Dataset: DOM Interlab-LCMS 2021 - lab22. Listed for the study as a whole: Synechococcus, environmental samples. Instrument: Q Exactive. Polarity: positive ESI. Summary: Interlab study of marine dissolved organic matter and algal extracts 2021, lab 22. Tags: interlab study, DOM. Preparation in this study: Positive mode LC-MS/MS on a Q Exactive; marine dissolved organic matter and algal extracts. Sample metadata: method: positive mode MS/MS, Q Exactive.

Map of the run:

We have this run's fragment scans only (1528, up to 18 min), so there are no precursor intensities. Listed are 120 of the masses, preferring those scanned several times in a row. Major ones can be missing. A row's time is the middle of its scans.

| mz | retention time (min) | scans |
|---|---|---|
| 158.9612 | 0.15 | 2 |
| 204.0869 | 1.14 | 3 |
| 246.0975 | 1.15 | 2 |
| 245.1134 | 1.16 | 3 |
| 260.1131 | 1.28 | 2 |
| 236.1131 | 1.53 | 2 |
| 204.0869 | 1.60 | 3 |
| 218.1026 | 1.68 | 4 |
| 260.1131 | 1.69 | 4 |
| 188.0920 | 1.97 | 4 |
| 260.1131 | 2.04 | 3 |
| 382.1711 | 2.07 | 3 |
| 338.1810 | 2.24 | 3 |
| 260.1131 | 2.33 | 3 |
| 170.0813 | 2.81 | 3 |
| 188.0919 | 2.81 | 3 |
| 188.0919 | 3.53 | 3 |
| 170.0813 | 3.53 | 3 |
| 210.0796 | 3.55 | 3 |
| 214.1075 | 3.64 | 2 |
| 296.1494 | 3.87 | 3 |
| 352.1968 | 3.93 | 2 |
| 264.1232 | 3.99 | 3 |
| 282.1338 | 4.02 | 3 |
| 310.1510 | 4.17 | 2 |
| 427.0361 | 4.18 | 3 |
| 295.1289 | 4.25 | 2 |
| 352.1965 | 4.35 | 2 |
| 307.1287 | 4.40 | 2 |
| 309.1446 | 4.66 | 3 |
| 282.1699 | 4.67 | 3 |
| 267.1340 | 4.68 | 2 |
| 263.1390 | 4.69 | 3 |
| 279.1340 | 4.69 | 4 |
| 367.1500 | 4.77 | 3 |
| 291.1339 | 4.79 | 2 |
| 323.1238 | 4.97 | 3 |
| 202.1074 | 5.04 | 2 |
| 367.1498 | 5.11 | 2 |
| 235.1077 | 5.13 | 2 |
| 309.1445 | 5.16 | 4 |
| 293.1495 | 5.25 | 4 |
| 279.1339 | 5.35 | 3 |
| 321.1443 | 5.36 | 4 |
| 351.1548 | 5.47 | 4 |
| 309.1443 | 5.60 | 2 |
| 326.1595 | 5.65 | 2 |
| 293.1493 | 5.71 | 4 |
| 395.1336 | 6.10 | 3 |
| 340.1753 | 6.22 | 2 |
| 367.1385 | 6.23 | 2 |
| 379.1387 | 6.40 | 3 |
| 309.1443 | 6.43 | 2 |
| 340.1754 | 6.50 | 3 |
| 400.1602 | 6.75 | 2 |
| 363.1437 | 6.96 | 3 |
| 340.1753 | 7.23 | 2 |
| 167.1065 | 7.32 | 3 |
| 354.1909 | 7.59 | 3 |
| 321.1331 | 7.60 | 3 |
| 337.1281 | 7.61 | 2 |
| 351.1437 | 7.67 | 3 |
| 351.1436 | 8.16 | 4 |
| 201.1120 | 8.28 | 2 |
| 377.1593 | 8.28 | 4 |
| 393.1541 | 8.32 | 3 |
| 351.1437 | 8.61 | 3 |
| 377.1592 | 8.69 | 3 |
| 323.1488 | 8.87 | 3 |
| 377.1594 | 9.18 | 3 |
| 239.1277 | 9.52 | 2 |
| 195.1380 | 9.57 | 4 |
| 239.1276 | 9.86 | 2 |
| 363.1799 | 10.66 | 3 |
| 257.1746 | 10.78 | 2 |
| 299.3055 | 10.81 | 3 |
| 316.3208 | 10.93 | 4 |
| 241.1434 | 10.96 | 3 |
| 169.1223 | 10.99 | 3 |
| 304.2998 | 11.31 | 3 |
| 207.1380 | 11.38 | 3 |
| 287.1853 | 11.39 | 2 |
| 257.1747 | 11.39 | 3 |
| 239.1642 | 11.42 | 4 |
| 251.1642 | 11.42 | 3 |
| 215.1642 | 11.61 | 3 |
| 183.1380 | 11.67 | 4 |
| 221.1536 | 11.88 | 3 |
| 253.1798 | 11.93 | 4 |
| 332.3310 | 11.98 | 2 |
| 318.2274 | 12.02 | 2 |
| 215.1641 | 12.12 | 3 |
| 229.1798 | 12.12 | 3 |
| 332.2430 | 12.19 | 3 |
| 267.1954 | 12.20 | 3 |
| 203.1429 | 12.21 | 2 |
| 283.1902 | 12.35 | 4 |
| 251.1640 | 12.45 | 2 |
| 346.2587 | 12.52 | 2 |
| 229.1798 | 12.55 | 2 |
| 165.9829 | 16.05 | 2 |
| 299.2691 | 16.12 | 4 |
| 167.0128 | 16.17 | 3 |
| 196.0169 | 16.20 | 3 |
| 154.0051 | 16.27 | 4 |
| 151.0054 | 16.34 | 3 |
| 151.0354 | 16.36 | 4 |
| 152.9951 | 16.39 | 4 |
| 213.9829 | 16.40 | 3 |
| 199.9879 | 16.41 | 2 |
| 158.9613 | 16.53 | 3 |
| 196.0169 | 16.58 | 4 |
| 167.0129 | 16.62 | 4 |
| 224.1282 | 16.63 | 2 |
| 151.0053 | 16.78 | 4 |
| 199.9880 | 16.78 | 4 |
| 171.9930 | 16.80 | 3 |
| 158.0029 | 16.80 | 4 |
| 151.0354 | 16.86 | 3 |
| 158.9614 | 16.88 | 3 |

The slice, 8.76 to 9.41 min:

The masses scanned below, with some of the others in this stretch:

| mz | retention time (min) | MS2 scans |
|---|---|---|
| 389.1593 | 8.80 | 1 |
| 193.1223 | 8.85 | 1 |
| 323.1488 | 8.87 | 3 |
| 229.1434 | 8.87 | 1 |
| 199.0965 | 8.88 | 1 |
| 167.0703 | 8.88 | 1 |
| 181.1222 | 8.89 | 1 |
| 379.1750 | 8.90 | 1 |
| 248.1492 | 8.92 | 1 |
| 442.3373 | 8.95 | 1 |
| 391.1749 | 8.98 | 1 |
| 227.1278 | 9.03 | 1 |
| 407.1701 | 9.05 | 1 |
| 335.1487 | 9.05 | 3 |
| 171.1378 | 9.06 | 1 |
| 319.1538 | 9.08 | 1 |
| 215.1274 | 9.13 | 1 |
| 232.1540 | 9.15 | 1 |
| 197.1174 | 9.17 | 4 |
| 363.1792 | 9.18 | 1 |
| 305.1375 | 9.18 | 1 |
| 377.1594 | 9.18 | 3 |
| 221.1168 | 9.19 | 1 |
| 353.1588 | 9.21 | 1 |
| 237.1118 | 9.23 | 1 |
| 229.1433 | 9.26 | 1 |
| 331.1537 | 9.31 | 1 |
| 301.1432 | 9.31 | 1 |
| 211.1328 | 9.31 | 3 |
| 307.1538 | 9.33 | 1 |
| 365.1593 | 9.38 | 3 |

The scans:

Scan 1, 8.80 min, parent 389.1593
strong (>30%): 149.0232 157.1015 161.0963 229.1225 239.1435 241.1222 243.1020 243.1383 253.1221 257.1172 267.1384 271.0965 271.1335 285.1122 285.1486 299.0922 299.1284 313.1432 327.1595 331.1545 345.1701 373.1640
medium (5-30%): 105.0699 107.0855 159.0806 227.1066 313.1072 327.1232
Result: Tentative composition C21H25O7+. Confidence 0.84.
Peak assignments: 105.0699 C8H9+; 107.0855 C8H11+; 149.0232 C8H5O3+; 157.1015 C12H13+; 159.0806 C11H11O+; 161.0963 C11H13O+; 227.1066 C15H15O2+; 229.1225 C15H17O2+; 239.1435 C17H19O+; 241.1222 C16H17O2+; 243.1020 C15H15O3+; 243.1383 C16H19O2+; 253.1221 C17H17O2+; 257.1172 C16H17O3+; 267.1384 C18H19O2+; 271.0965 C16H15O4+; 271.1335 C17H19O3+; 285.1122 C17H17O4+; 285.1486 C18H21O3+; 299.0922 C17H15O5+ loss of C4H10O2; 299.1284 C18H19O4+ loss of C3H6O3; 313.1072 C18H17O5+ loss of C3H8O2; 313.1432 C19H21O4+ loss of C2H4O3; 327.1232 C19H19O5+ loss of C2H6O2; 327.1595 C20H23O4+ loss of CH2O3; 331.1545 C19H23O5+ loss of C2H2O2; 345.1701 C20H25O5+ loss of CO2

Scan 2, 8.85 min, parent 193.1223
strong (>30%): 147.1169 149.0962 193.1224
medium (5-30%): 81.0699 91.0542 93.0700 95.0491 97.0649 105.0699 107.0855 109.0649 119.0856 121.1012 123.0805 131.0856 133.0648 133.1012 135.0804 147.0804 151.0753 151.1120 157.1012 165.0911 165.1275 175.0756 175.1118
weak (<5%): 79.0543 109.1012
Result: The ion is C12H17O2+. Confidence 1.00.
Peak assignments: 79.0543 C6H7+; 81.0699 C6H9+; 91.0542 C7H7+; 93.0700 C7H9+; 95.0491 C6H7O+ loss of C6H10O; 97.0649 C6H9O+ loss of C6H8O; 105.0699 C8H9+ loss of C4H8O2; 107.0855 C8H11+ loss of C4H6O2; 109.0649 C7H9O+ loss of C5H8O; 119.0856 C9H11+ loss of C3H6O2; 121.1012 C9H13+ loss of C3H4O2; 123.0805 C8H11O+ loss of C4H6O; 131.0856 C10H11+ loss of C2H6O2; 133.0648 C9H9O+ loss of C3H8O; 133.1012 C10H13+ loss of C2H4O2; 135.0804 C9H11O+ loss of C3H6O; 147.0804 C10H11O+ loss of C2H6O; 147.1169 C11H15+ loss of CH2O2; 149.0962 C10H13O+ loss of C2H4O; 151.0753 C9H11O2+ loss of C3H6; 151.1120 C10H15O+ loss of C2H2O; 157.1012 C12H13+ loss of 2 H2O; 165.0911 C10H13O2+ loss of C2H4; 165.1275 C11H17O+ loss of CO; 175.1118 C12H15O+ loss of H2O; 193.1224 C12H17O2+ precursor

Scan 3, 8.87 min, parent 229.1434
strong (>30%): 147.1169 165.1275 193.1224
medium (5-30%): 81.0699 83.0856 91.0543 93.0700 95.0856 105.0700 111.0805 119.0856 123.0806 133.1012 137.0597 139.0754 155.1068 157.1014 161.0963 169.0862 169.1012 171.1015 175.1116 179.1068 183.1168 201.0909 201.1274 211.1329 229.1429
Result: Ion C12H21O4+, likely [M+H]+ of C12H20O4; structure open. Confidence 0.79.
Peak assignments: 81.0699 C6H9+; 83.0856 C6H11+; 91.0543 C7H7+; 93.0700 C7H9+; 95.0856 C7H11+; 105.0700 C8H9+; 111.0805 C7H11O+; 119.0856 C9H11+; 123.0806 C8H11O+; 133.1012 C10H13+; 139.0754 C8H11O2+ loss of C4H10O2; 147.1169 C11H15+; 155.1068 C9H15O2+ loss of C3H6O2; 157.1014 C12H13+; 161.0963 C11H13O+; 165.1275 C11H17O+ loss of CH2O2 + H2O; 169.0862 C9H13O3+ loss of C3H8O; 171.1015 C9H15O3+ loss of C3H6O; 175.1116 C12H15O+ loss of 3 H2O; 179.1068 C11H15O2+; 193.1224 C12H17O2+ loss of 2 H2O; 211.1329 C12H19O3+ loss of H2O; 229.1429 C12H21O4+ precursor

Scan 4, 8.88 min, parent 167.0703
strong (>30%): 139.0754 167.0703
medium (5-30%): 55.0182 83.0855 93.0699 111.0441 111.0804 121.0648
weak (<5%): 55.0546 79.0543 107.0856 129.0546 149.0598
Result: The ion is C9H11O3+. Confidence 1.00.
Peak assignments: 55.0182 C3H3O+; 83.0855 C6H11+ loss of C3O3; 93.0699 C7H9+ loss of C2H2O3; 111.0441 C6H7O2+ loss of C3H4O; 111.0804 C7H11O+ loss of C2O2; 121.0648 C8H9O+ loss of CH2O2; 129.0546 C6H9O3+ loss of C3H2; 139.0754 C8H11O2+ loss of CO; 167.0703 C9H11O3+ precursor

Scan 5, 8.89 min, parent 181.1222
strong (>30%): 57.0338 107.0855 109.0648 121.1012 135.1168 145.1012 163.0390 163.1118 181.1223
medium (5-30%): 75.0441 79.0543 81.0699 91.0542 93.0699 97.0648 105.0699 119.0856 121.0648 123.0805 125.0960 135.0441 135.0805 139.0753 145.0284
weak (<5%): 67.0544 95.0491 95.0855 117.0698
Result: Ion C11H17O2+, likely [M+H]+ of C11H16O2; structure open. Confidence 0.89.
Peak assignments: 57.0338 C3H5O+; 67.0544 C5H7+; 75.0441 C3H7O2+; 79.0543 C6H7+; 81.0699 C6H9+; 91.0542 C7H7+ loss of C4H10O2; 93.0699 C7H9+ loss of C4H8O2; 95.0491 C6H7O+ loss of C5H10O; 95.0855 C7H11+ loss of C4H6O2; 97.0648 C6H9O+ loss of C5H8O; 105.0699 C8H9+ loss of C3H8O2; 107.0855 C8H11+ loss of C3H6O2; 109.0648 C7H9O+ loss of C4H8O; 117.0698 C9H9+; 119.0856 C9H11+ loss of C2H6O2; 121.0648 C8H9O+ loss of C3H8O; 121.1012 C9H13+ loss of C2H4O2; 123.0805 C8H11O+ loss of C3H6O; 125.0960 C8H13O+ loss of C3H4O; 135.0805 C9H11O+ loss of C2H6O; 135.1168 C10H15+ loss of CH2O2; 139.0753 C8H11O2+ loss of C3H6; 145.1012 C11H13+ loss of 2 H2O; 163.1118 C11H15O+ loss of H2O; 181.1223 C11H17O2+ precursor

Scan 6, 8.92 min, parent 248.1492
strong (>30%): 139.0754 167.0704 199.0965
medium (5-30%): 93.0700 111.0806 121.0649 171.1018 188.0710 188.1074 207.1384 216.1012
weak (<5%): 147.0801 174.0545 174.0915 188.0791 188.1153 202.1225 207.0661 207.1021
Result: Ion C11H22NO5+, likely [M+NH4]+ of C11H18O5; structure open. Confidence 0.96. Likely class: Keto acids and derivatives.
Peak assignments: 93.0700 C7H9+; 111.0806 C7H11O+; 121.0649 C8H9O+; 139.0754 C8H11O2+; 167.0704 C9H11O3+; 171.1018 C9H15O3+ loss of C2H7NO2; 199.0965 C10H15O4+

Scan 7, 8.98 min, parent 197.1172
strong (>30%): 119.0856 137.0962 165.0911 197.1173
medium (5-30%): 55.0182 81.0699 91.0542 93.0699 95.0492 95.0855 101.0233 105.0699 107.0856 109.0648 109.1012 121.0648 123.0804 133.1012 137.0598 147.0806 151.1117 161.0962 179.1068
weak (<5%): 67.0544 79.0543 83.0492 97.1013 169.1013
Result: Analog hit: Methyl jasmonate | CCC=CCC1C(=O)CCC1CC(=O)OC | [M+H]+ | delta -28.0313 | -C2H4. (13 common, 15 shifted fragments) Formula C11H16O3, [M+H]+. Treat the relationship as a lead only.
Peak assignments: 55.0182 C3H3O+; 67.0544 C5H7+; 79.0543 C6H7+; 81.0699 C6H9+; 83.0492 C5H7O+; 91.0542 C7H7+; 93.0699 C7H9+; 95.0492 C6H7O+; 95.0855 C7H11+; 105.0699 C8H9+ loss of C3H8O3; 107.0856 C8H11+ loss of C3H6O3; 109.0648 C7H9O+ loss of C4H8O2; 109.1012 C8H13+ loss of C3H4O3; 119.0856 C9H11+ loss of C2H6O3; 121.0648 C8H9O+ loss of C3H8O2; 123.0804 C8H11O+ loss of C3H6O2; 133.1012 C10H13+ loss of CH2O2 + H2O; 137.0598 C8H9O2+ loss of C3H8O; 137.0962 C9H13O+ loss of C2H4O2; 147.0806 C10H11O+; 151.1117 C10H15O+ loss of CH2O2; 161.0962 C11H13O+ loss of 2 H2O; 165.0911 C10H13O2+ loss of CH4O; 179.1068 C11H15O2+ loss of H2O; 197.1173 C11H17O3+ precursor

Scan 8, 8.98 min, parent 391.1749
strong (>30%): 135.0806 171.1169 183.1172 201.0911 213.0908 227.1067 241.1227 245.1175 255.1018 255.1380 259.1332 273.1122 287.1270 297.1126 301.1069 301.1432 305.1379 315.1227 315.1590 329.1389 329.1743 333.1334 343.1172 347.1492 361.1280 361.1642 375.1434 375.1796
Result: The ion is C21H27O7+. Confidence 0.98.
Peak assignments: 135.0806 C9H11O+; 171.1169 C13H15+; 183.1172 C14H15+; 201.0911 C13H13O2+; 213.0908 C14H13O2+; 227.1067 C15H15O2+; 241.1227 C16H17O2+; 245.1175 C15H17O3+; 255.1018 C16H15O3+; 255.1380 C17H19O2+; 259.1332 C16H19O3+; 273.1122 C16H17O4+; 287.1270 C17H19O4+; 297.1126 C18H17O4+; 301.1069 C17H17O5+ loss of C4H10O2; 301.1432 C18H21O4+ loss of C3H6O3; 305.1379 C17H21O5+ loss of C4H6O2; 315.1227 C18H19O5+ loss of C3H8O2; 315.1590 C19H23O4+ loss of C2H4O3; 329.1389 C19H21O5+ loss of C2H6O2; 329.1743 C20H25O4+ loss of CH2O3; 333.1334 C18H21O6+ loss of C3H6O; 343.1172 C19H19O6+; 347.1492 C19H23O6+ loss of C2H4O; 361.1280 C19H21O7+ loss of C2H6; 361.1642 C20H25O6+ loss of CH2O; 375.1434 C20H23O7+ loss of CH4

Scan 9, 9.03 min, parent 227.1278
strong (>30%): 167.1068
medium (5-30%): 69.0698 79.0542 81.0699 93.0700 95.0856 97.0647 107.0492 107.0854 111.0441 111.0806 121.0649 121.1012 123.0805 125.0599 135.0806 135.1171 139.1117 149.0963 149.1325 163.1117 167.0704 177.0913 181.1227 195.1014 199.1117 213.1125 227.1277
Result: The ion is C12H19O4+. Confidence 1.00.
Peak assignments: 69.0698 C5H9+; 79.0542 C6H7+; 81.0699 C6H9+; 93.0700 C7H9+; 95.0856 C7H11+; 97.0647 C6H9O+; 107.0492 C7H7O+; 107.0854 C8H11+; 111.0441 C6H7O2+; 111.0806 C7H11O+; 121.0649 C8H9O+; 121.1012 C9H13+; 123.0805 C8H11O+; 125.0599 C7H9O2+; 135.0806 C9H11O+ loss of C3H8O3; 135.1171 C10H15+ loss of C2H4O4; 139.1117 C9H15O+ loss of C3H4O3; 149.0963 C10H13O+ loss of C2H6O3; 149.1325 C11H17+ loss of CH2O4; 163.1117 C11H15O+ loss of CH2O2 + H2O; 167.0704 C9H11O3+ loss of C3H8O; 167.1068 C10H15O2+ loss of C2H4O2; 177.0913 C11H13O2+; 181.1227 C11H17O2+ loss of CH2O2; 195.1014 C11H15O3+ loss of CH4O; 213.1125 C11H17O4+ loss of CH2; 227.1277 C12H19O4+ precursor

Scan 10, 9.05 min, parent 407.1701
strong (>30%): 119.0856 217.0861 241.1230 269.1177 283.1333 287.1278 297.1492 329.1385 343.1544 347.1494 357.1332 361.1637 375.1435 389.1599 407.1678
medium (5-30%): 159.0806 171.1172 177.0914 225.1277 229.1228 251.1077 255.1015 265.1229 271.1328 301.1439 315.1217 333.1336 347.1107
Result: Ion C21H27O8+, likely [M+H]+ of C21H26O8; structure open. Confidence 0.84.
Structure candidates for C21H26O8 [M+H]+, most likely first: COC(=O)CC1C(C)C(=O)OC2CC3C(C)=CC(=O)C(O)C3(C)C3C(=O)OCC213, p=0.07; Ailantinol A, COC(=O)C(C)C1CC(=O)OC2CC3C(C)=CC(=O)C(O)C3(C)C3C(=O)OCC213, p=0.06; not listed, p=0.87
Peak assignments: 119.0856 C9H11+; 159.0806 C11H11O+; 171.1172 C13H15+; 177.0914 C11H13O2+; 217.0861 C13H13O3+; 225.1277 C16H17O+; 229.1228 C15H17O2+; 241.1230 C16H17O2+; 255.1015 C16H15O3+; 265.1229 C18H17O2+; 269.1177 C17H17O3+; 271.1328 C17H19O3+; 283.1333 C18H19O3+; 287.1278 C17H19O4+; 297.1492 C19H21O3+; 301.1439 C18H21O4+; 315.1217 C18H19O5+ loss of C3H8O3; 329.1385 C19H21O5+ loss of C2H6O3; 333.1336 C18H21O6+ loss of C3H6O2; 343.1544 C20H23O5+ loss of CH2O2 + H2O; 347.1494 C19H23O6+ loss of C2H4O2; 357.1332 C20H21O6+; 361.1637 C20H25O6+ loss of CH2O2; 375.1435 C20H23O7+ loss of CH4O; 389.1599 C21H25O7+ loss of H2O; 407.1678 C21H27O8+ precursor

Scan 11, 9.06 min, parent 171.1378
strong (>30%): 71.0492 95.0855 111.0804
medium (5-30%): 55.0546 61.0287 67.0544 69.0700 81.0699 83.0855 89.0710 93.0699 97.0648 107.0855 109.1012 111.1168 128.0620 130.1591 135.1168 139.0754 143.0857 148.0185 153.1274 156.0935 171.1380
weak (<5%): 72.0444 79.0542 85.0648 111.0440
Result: The ion is C10H19O2+. Confidence 1.00.
Peak assignments: 55.0546 C4H7+; 61.0287 C2H5O2+; 67.0544 C5H7+; 69.0700 C5H9+; 71.0492 C4H7O+; 79.0542 C6H7+; 81.0699 C6H9+ loss of C4H10O2; 83.0855 C6H11+ loss of C4H8O2; 85.0648 C5H9O+ loss of C5H10O; 93.0699 C7H9+; 95.0855 C7H11+ loss of C3H8O2; 97.0648 C6H9O+ loss of C4H10O; 107.0855 C8H11+; 109.1012 C8H13+ loss of C2H6O2; 111.0804 C7H11O+ loss of C3H8O; 111.1168 C8H15+ loss of C2H4O2; 135.1168 C10H15+ loss of 2 H2O; 153.1274 C10H17O+ loss of H2O; 171.1380 C10H19O2+ precursor

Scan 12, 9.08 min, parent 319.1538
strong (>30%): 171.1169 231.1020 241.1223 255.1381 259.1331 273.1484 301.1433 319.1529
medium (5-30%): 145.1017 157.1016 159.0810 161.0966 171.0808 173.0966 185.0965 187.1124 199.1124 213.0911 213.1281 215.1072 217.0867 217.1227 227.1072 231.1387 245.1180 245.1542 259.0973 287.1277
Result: The ion is C18H23O5+. Confidence 0.99.
Peak assignments: 145.1017 C11H13+; 157.1016 C12H13+; 159.0810 C11H11O+; 161.0966 C11H13O+; 171.0808 C12H11O+; 171.1169 C13H15+; 173.0966 C12H13O+; 185.0965 C13H13O+; 187.1124 C13H15O+; 199.1124 C14H15O+; 213.0911 C14H13O2+; 213.1281 C15H17O+; 215.1072 C14H15O2+; 217.0867 C13H13O3+; 217.1227 C14H17O2+; 227.1072 C15H15O2+ loss of C3H8O3; 231.1020 C14H15O3+ loss of C4H8O2; 231.1387 C15H19O2+ loss of C3H4O3; 241.1223 C16H17O2+ loss of C2H6O3; 245.1180 C15H17O3+ loss of C3H6O2; 245.1542 C16H21O2+ loss of C2H2O3; 255.1381 C17H19O2+ loss of CH2O2 + H2O; 259.0973 C15H15O4+ loss of C3H8O; 259.1331 C16H19O3+ loss of C2H4O2; 273.1484 C17H21O3+ loss of CH2O2; 287.1277 C17H19O4+ loss of CH4O; 301.1433 C18H21O4+ loss of H2O; 319.1529 C18H23O5+ precursor

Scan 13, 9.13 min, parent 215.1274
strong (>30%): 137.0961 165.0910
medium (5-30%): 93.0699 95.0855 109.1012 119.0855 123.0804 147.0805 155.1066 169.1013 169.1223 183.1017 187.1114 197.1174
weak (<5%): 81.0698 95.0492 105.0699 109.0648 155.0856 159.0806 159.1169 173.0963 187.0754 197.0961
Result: Ion C11H19O4+, likely [M+H]+ of C11H18O4; structure open. Confidence 0.98.
Peak assignments: 93.0699 C7H9+; 95.0855 C7H11+; 105.0699 C8H9+; 109.1012 C8H13+; 119.0855 C9H11+; 123.0804 C8H11O+ loss of C3H8O3; 137.0961 C9H13O+ loss of C2H6O3; 147.0805 C10H11O+; 155.1066 C9H15O2+ loss of C2H4O2; 165.0910 C10H13O2+; 169.1223 C10H17O2+ loss of CH2O2; 183.1017 C10H15O3+ loss of CH4O; 197.1174 C11H17O3+ loss of H2O

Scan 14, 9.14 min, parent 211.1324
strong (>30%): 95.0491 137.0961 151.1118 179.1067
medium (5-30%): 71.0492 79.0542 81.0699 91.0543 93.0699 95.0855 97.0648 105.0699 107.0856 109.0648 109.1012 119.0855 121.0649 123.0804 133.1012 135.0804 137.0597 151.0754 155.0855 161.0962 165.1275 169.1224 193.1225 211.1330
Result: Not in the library, but it fragments like Methyl jasmonate (CCC=CCC1C(=O)CCC1CC(=O)OC) offset by -14.0157 = -CH2. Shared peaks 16, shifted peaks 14. Likely C12H18O3, observed as [M+H]+. Likely change: one CH2 fewer (demethylated form or lower homolog). The link is tentative.
Peak assignments: 71.0492 C4H7O+; 79.0542 C6H7+; 81.0699 C6H9+; 91.0543 C7H7+; 93.0699 C7H9+; 95.0491 C6H7O+; 95.0855 C7H11+; 97.0648 C6H9O+; 105.0699 C8H9+; 107.0856 C8H11+; 109.0648 C7H9O+; 109.1012 C8H13+; 119.0855 C9H11+ loss of C3H8O3; 123.0804 C8H11O+ loss of C4H8O2; 133.1012 C10H13+ loss of C2H6O3; 135.0804 C9H11O+ loss of C3H8O2; 137.0597 C8H9O2+ loss of C4H10O; 137.0961 C9H13O+ loss of C3H6O2; 151.0754 C9H11O2+ loss of C3H8O; 151.1118 C10H15O+ loss of C2H4O2; 161.0962 C11H13O+; 165.1275 C11H17O+ loss of CH2O2; 179.1067 C11H15O2+ loss of CH4O; 193.1225 C12H17O2+ loss of H2O; 211.1330 C12H19O3+ precursor

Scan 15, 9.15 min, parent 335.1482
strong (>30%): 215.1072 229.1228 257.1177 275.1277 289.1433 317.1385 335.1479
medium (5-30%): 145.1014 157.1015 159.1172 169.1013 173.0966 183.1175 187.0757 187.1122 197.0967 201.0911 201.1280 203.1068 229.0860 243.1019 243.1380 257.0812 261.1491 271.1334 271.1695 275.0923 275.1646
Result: The ion is C18H23O6+. Confidence 0.99.
Peak assignments: 145.1014 C11H13+; 157.1015 C12H13+; 159.1172 C12H15+; 169.1013 C13H13+; 173.0966 C12H13O+; 183.1175 C14H15+; 187.0757 C12H11O2+; 187.1122 C13H15O+; 197.0967 C14H13O+; 201.0911 C13H13O2+; 201.1280 C14H17O+; 203.1068 C13H15O2+; 215.1072 C14H15O2+; 229.0860 C14H13O3+; 229.1228 C15H17O2+; 243.1019 C15H15O3+ loss of C3H8O3; 243.1380 C16H19O2+ loss of C2H4O4; 257.0812 C15H13O4+; 257.1177 C16H17O3+ loss of C2H6O3; 261.1491 C16H21O3+ loss of C2H2O3; 271.1334 C17H19O3+ loss of CH2O2 + H2O; 275.0923 C15H15O5+ loss of C3H8O; 275.1277 C16H19O4+ loss of C2H4O2; 289.1433 C17H21O4+ loss of CH2O2; 317.1385 C18H21O5+ loss of H2O; 335.1479 C18H23O6+ precursor

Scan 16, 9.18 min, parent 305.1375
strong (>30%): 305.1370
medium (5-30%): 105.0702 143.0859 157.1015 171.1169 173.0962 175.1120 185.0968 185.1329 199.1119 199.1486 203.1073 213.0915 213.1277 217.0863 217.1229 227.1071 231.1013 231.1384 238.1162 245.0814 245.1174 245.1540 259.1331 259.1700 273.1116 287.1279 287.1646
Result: The ion is C17H21O5+. Confidence 1.00.
Peak assignments: 105.0702 C8H9+; 143.0859 C11H11+; 157.1015 C12H13+; 171.1169 C13H15+; 173.0962 C12H13O+; 175.1120 C12H15O+; 185.0968 C13H13O+; 185.1329 C14H17+; 199.1119 C14H15O+; 199.1486 C15H19+; 203.1073 C13H15O2+; 213.0915 C14H13O2+ loss of C3H8O3; 213.1277 C15H17O+ loss of C2H4O4; 217.0863 C13H13O3+ loss of C4H8O2; 217.1229 C14H17O2+ loss of C3H4O3; 227.1071 C15H15O2+ loss of C2H6O3; 231.1013 C14H15O3+ loss of C3H6O2; 231.1384 C15H19O2+ loss of C2H2O3; 245.0814 C14H13O4+ loss of C3H8O; 245.1174 C15H17O3+ loss of C2H4O2; 259.1331 C16H19O3+ loss of CH2O2; 273.1116 C16H17O4+ loss of CH4O; 287.1279 C17H19O4+ loss of H2O; 305.1370 C17H21O5+ precursor

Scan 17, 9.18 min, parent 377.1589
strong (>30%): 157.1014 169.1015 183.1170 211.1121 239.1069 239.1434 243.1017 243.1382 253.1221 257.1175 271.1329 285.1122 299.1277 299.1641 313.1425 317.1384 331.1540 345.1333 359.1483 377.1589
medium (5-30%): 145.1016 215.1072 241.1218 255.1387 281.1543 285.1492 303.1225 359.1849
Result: The ion is C20H25O7+. Confidence 1.00.
Peak assignments: 145.1016 C11H13+; 157.1014 C12H13+; 169.1015 C13H13+; 183.1170 C14H15+; 211.1121 C15H15O+; 215.1072 C14H15O2+; 239.1069 C16H15O2+; 239.1434 C17H19O+; 241.1218 C16H17O2+; 243.1017 C15H15O3+; 243.1382 C16H19O2+; 253.1221 C17H17O2+; 255.1387 C17H19O2+; 257.1175 C16H17O3+; 271.1329 C17H19O3+; 281.1543 C19H21O2+ loss of CH4O5; 285.1122 C17H17O4+ loss of C3H8O3; 285.1492 C18H21O3+ loss of C2H4O4; 299.1277 C18H19O4+ loss of C2H6O3; 299.1641 C19H23O3+ loss of CH2O4; 303.1225 C17H19O5+ loss of C3H6O2; 313.1425 C19H21O4+ loss of CH2O2 + H2O; 317.1384 C18H21O5+ loss of C2H4O2; 331.1540 C19H23O5+ loss of CH2O2; 345.1333 C19H21O6+ loss of CH4O; 359.1483 C20H23O6+ loss of H2O; 377.1589 C20H25O7+ precursor

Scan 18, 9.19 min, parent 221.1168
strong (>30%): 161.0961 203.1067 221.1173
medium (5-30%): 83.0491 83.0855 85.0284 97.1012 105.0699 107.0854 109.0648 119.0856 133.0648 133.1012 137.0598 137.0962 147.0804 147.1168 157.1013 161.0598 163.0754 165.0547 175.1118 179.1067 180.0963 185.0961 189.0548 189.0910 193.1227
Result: The ion is C13H17O3+. Confidence 1.00.
Peak assignments: 83.0491 C5H7O+; 83.0855 C6H11+; 85.0284 C4H5O2+; 97.1012 C7H13+; 105.0699 C8H9+; 107.0854 C8H11+; 109.0648 C7H9O+; 119.0856 C9H11+; 133.0648 C9H9O+ loss of C4H8O2; 133.1012 C10H13+ loss of C3H4O3; 137.0598 C8H9O2+ loss of C5H8O; 137.0962 C9H13O+ loss of C4H4O2; 147.0804 C10H11O+ loss of C3H6O2; 147.1168 C11H15+ loss of C2H2O3; 157.1013 C12H13+ loss of CH2O2 + H2O; 161.0598 C10H9O2+ loss of C3H8O; 161.0961 C11H13O+ loss of C2H4O2; 163.0754 C10H11O2+ loss of C3H6O; 165.0547 C9H9O3+ loss of C4H8; 175.1118 C12H15O+ loss of CH2O2; 179.1067 C11H15O2+ loss of C2H2O; 185.0961 C13H13O+ loss of 2 H2O; 189.0910 C12H13O2+ loss of CH4O; 193.1227 C12H17O2+ loss of CO; 203.1067 C13H15O2+ loss of H2O; 221.1173 C13H17O3+ precursor

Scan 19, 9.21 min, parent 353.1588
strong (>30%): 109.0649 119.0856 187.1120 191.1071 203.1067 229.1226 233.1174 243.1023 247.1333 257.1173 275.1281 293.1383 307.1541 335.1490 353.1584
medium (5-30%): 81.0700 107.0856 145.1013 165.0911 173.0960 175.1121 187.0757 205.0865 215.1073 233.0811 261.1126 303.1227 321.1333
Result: Ion C18H25O7+, likely [M+H]+ of C18H24O7; structure open. Confidence 0.86.
Peak assignments: 81.0700 C6H9+; 107.0856 C8H11+; 109.0649 C7H9O+; 119.0856 C9H11+; 145.1013 C11H13+; 165.0911 C10H13O2+; 173.0960 C12H13O+; 175.1121 C12H15O+; 187.0757 C12H11O2+; 187.1120 C13H15O+; 191.1071 C12H15O2+; 203.1067 C13H15O2+; 205.0865 C12H13O3+; 215.1073 C14H15O2+; 229.1226 C15H17O2+; 233.0811 C13H13O4+; 233.1174 C14H17O3+; 243.1023 C15H15O3+; 247.1333 C15H19O3+; 257.1173 C16H17O3+; 261.1126 C15H17O4+ loss of C3H8O3; 275.1281 C16H19O4+ loss of C2H6O3; 293.1383 C16H21O5+ loss of C2H4O2; 303.1227 C17H19O5+; 307.1541 C17H23O5+ loss of CH2O2; 321.1333 C17H21O6+ loss of CH4O; 335.1490 C18H23O6+ loss of H2O; 353.1584 C18H25O7+ precursor

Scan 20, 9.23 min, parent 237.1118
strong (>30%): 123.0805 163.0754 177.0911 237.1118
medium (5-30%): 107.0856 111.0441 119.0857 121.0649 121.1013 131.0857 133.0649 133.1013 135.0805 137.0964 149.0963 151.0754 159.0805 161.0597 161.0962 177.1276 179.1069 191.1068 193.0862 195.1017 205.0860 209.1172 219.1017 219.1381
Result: The ion is C13H17O4+. Confidence 1.00.
Peak assignments: 107.0856 C8H11+; 111.0441 C6H7O2+; 119.0857 C9H11+; 121.0649 C8H9O+; 121.1013 C9H13+; 123.0805 C8H11O+; 131.0857 C10H11+; 133.0649 C9H9O+; 133.1013 C10H13+; 135.0805 C9H11O+; 137.0964 C9H13O+; 149.0963 C10H13O+ loss of C3H4O3; 151.0754 C9H11O2+ loss of C4H6O2; 159.0805 C11H11O+ loss of C2H6O3; 161.0597 C10H9O2+ loss of C3H8O2; 161.0962 C11H13O+ loss of C2H4O3; 163.0754 C10H11O2+ loss of C3H6O2; 177.0911 C11H13O2+ loss of C2H4O2; 179.1069 C11H15O2+ loss of C2H2O2; 191.1068 C12H15O2+ loss of CH2O2; 193.0862 C11H13O3+ loss of C2H4O; 195.1017 C11H15O3+ loss of C2H2O; 205.0860 C12H13O3+ loss of CH4O; 209.1172 C12H17O3+ loss of CO; 219.1017 C13H15O3+ loss of H2O; 237.1118 C13H17O4+ precursor

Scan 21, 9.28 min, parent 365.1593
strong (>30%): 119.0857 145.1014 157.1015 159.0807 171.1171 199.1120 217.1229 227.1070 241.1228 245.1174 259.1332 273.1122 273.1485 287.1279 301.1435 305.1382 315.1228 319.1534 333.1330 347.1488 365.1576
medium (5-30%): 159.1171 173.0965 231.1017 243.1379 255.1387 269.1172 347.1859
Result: Ion C19H25O7+, likely [M+H]+ of C19H24O7; structure open. Confidence 0.87.
Peak assignments: 119.0857 C9H11+; 145.1014 C11H13+; 157.1015 C12H13+; 159.0807 C11H11O+; 159.1171 C12H15+; 171.1171 C13H15+; 173.0965 C12H13O+; 199.1120 C14H15O+; 217.1229 C14H17O2+; 227.1070 C15H15O2+; 231.1017 C14H15O3+; 241.1228 C16H17O2+; 243.1379 C16H19O2+; 245.1174 C15H17O3+; 255.1387 C17H19O2+; 259.1332 C16H19O3+; 269.1172 C17H17O3+; 273.1122 C16H17O4+ loss of C3H8O3; 273.1485 C17H21O3+ loss of C2H4O4; 287.1279 C17H19O4+ loss of C2H6O3; 301.1435 C18H21O4+ loss of CH2O2 + H2O; 305.1382 C17H21O5+ loss of C2H4O2; 315.1228 C18H19O5+; 319.1534 C18H23O5+ loss of CH2O2; 333.1330 C18H21O6+ loss of CH4O; 347.1488 C19H23O6+ loss of H2O; 365.1576 C19H25O7+ precursor

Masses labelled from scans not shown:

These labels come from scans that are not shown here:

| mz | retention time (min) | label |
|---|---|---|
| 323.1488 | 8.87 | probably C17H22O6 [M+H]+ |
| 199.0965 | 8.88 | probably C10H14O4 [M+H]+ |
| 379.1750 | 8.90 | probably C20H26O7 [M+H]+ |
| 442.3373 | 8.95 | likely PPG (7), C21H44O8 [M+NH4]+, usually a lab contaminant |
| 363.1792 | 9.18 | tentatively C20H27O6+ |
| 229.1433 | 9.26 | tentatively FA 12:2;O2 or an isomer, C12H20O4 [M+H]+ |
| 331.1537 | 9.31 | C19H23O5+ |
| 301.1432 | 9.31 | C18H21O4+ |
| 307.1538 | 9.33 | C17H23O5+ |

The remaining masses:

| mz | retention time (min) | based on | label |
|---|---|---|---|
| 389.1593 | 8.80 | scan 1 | tentatively C21H25O7+ |
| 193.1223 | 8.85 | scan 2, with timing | probably [M+H-2H2O]+ of the molecule that gives 229.1434 (C12H20O4) |
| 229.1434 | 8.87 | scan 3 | probably C12H20O4 [M+H]+ |
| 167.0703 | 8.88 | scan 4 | C9H11O3+ |
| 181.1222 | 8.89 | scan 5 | probably C11H16O2 [M+H]+ |
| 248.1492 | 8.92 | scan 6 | probably C11H18O5 [M+NH4]+ |
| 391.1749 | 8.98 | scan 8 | C21H27O7+ |
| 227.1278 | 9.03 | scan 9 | C12H19O4+ |
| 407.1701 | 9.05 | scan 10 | probably C21H26O8 [M+H]+ |
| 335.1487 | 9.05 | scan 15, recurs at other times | C18H23O6+ (perhaps background, or a peak's tail) |
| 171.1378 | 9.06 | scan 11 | C10H19O2+ |
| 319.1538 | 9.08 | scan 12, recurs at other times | C18H23O5+ (perhaps background, or a peak's tail) |
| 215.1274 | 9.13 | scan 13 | probably C11H18O4 [M+H]+ |
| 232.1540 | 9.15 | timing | probably [M+NH4]+ of the molecule that gives 215.1274 (C11H18O4) |
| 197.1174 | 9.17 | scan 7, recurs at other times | probably C11H16O3 [M+H]+ (perhaps background, or a peak's tail) |
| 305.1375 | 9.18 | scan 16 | C17H21O5+ |
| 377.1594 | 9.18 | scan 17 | C20H25O7+ |
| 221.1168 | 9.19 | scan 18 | C13H17O3+ |
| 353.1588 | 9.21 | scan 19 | probably C18H24O7 [M+H]+ |
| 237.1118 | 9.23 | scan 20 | C13H17O4+ |
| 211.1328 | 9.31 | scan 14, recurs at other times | probably C12H18O3 [M+H]+ (perhaps background, or a peak's tail) |
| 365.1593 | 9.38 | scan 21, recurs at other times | probably C19H24O7 [M+H]+ (perhaps background, or a peak's tail) |

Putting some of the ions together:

- At 8.87 min, 2 masses probably come from one molecule, C12H20O4: 229.1434 [M+H]+ and 193.1223 [M+H-2H2O]+.
- At 9.13 min, 2 masses probably come from one molecule, C11H18O4: 215.1274 [M+H]+ and 232.1540 [M+NH4]+.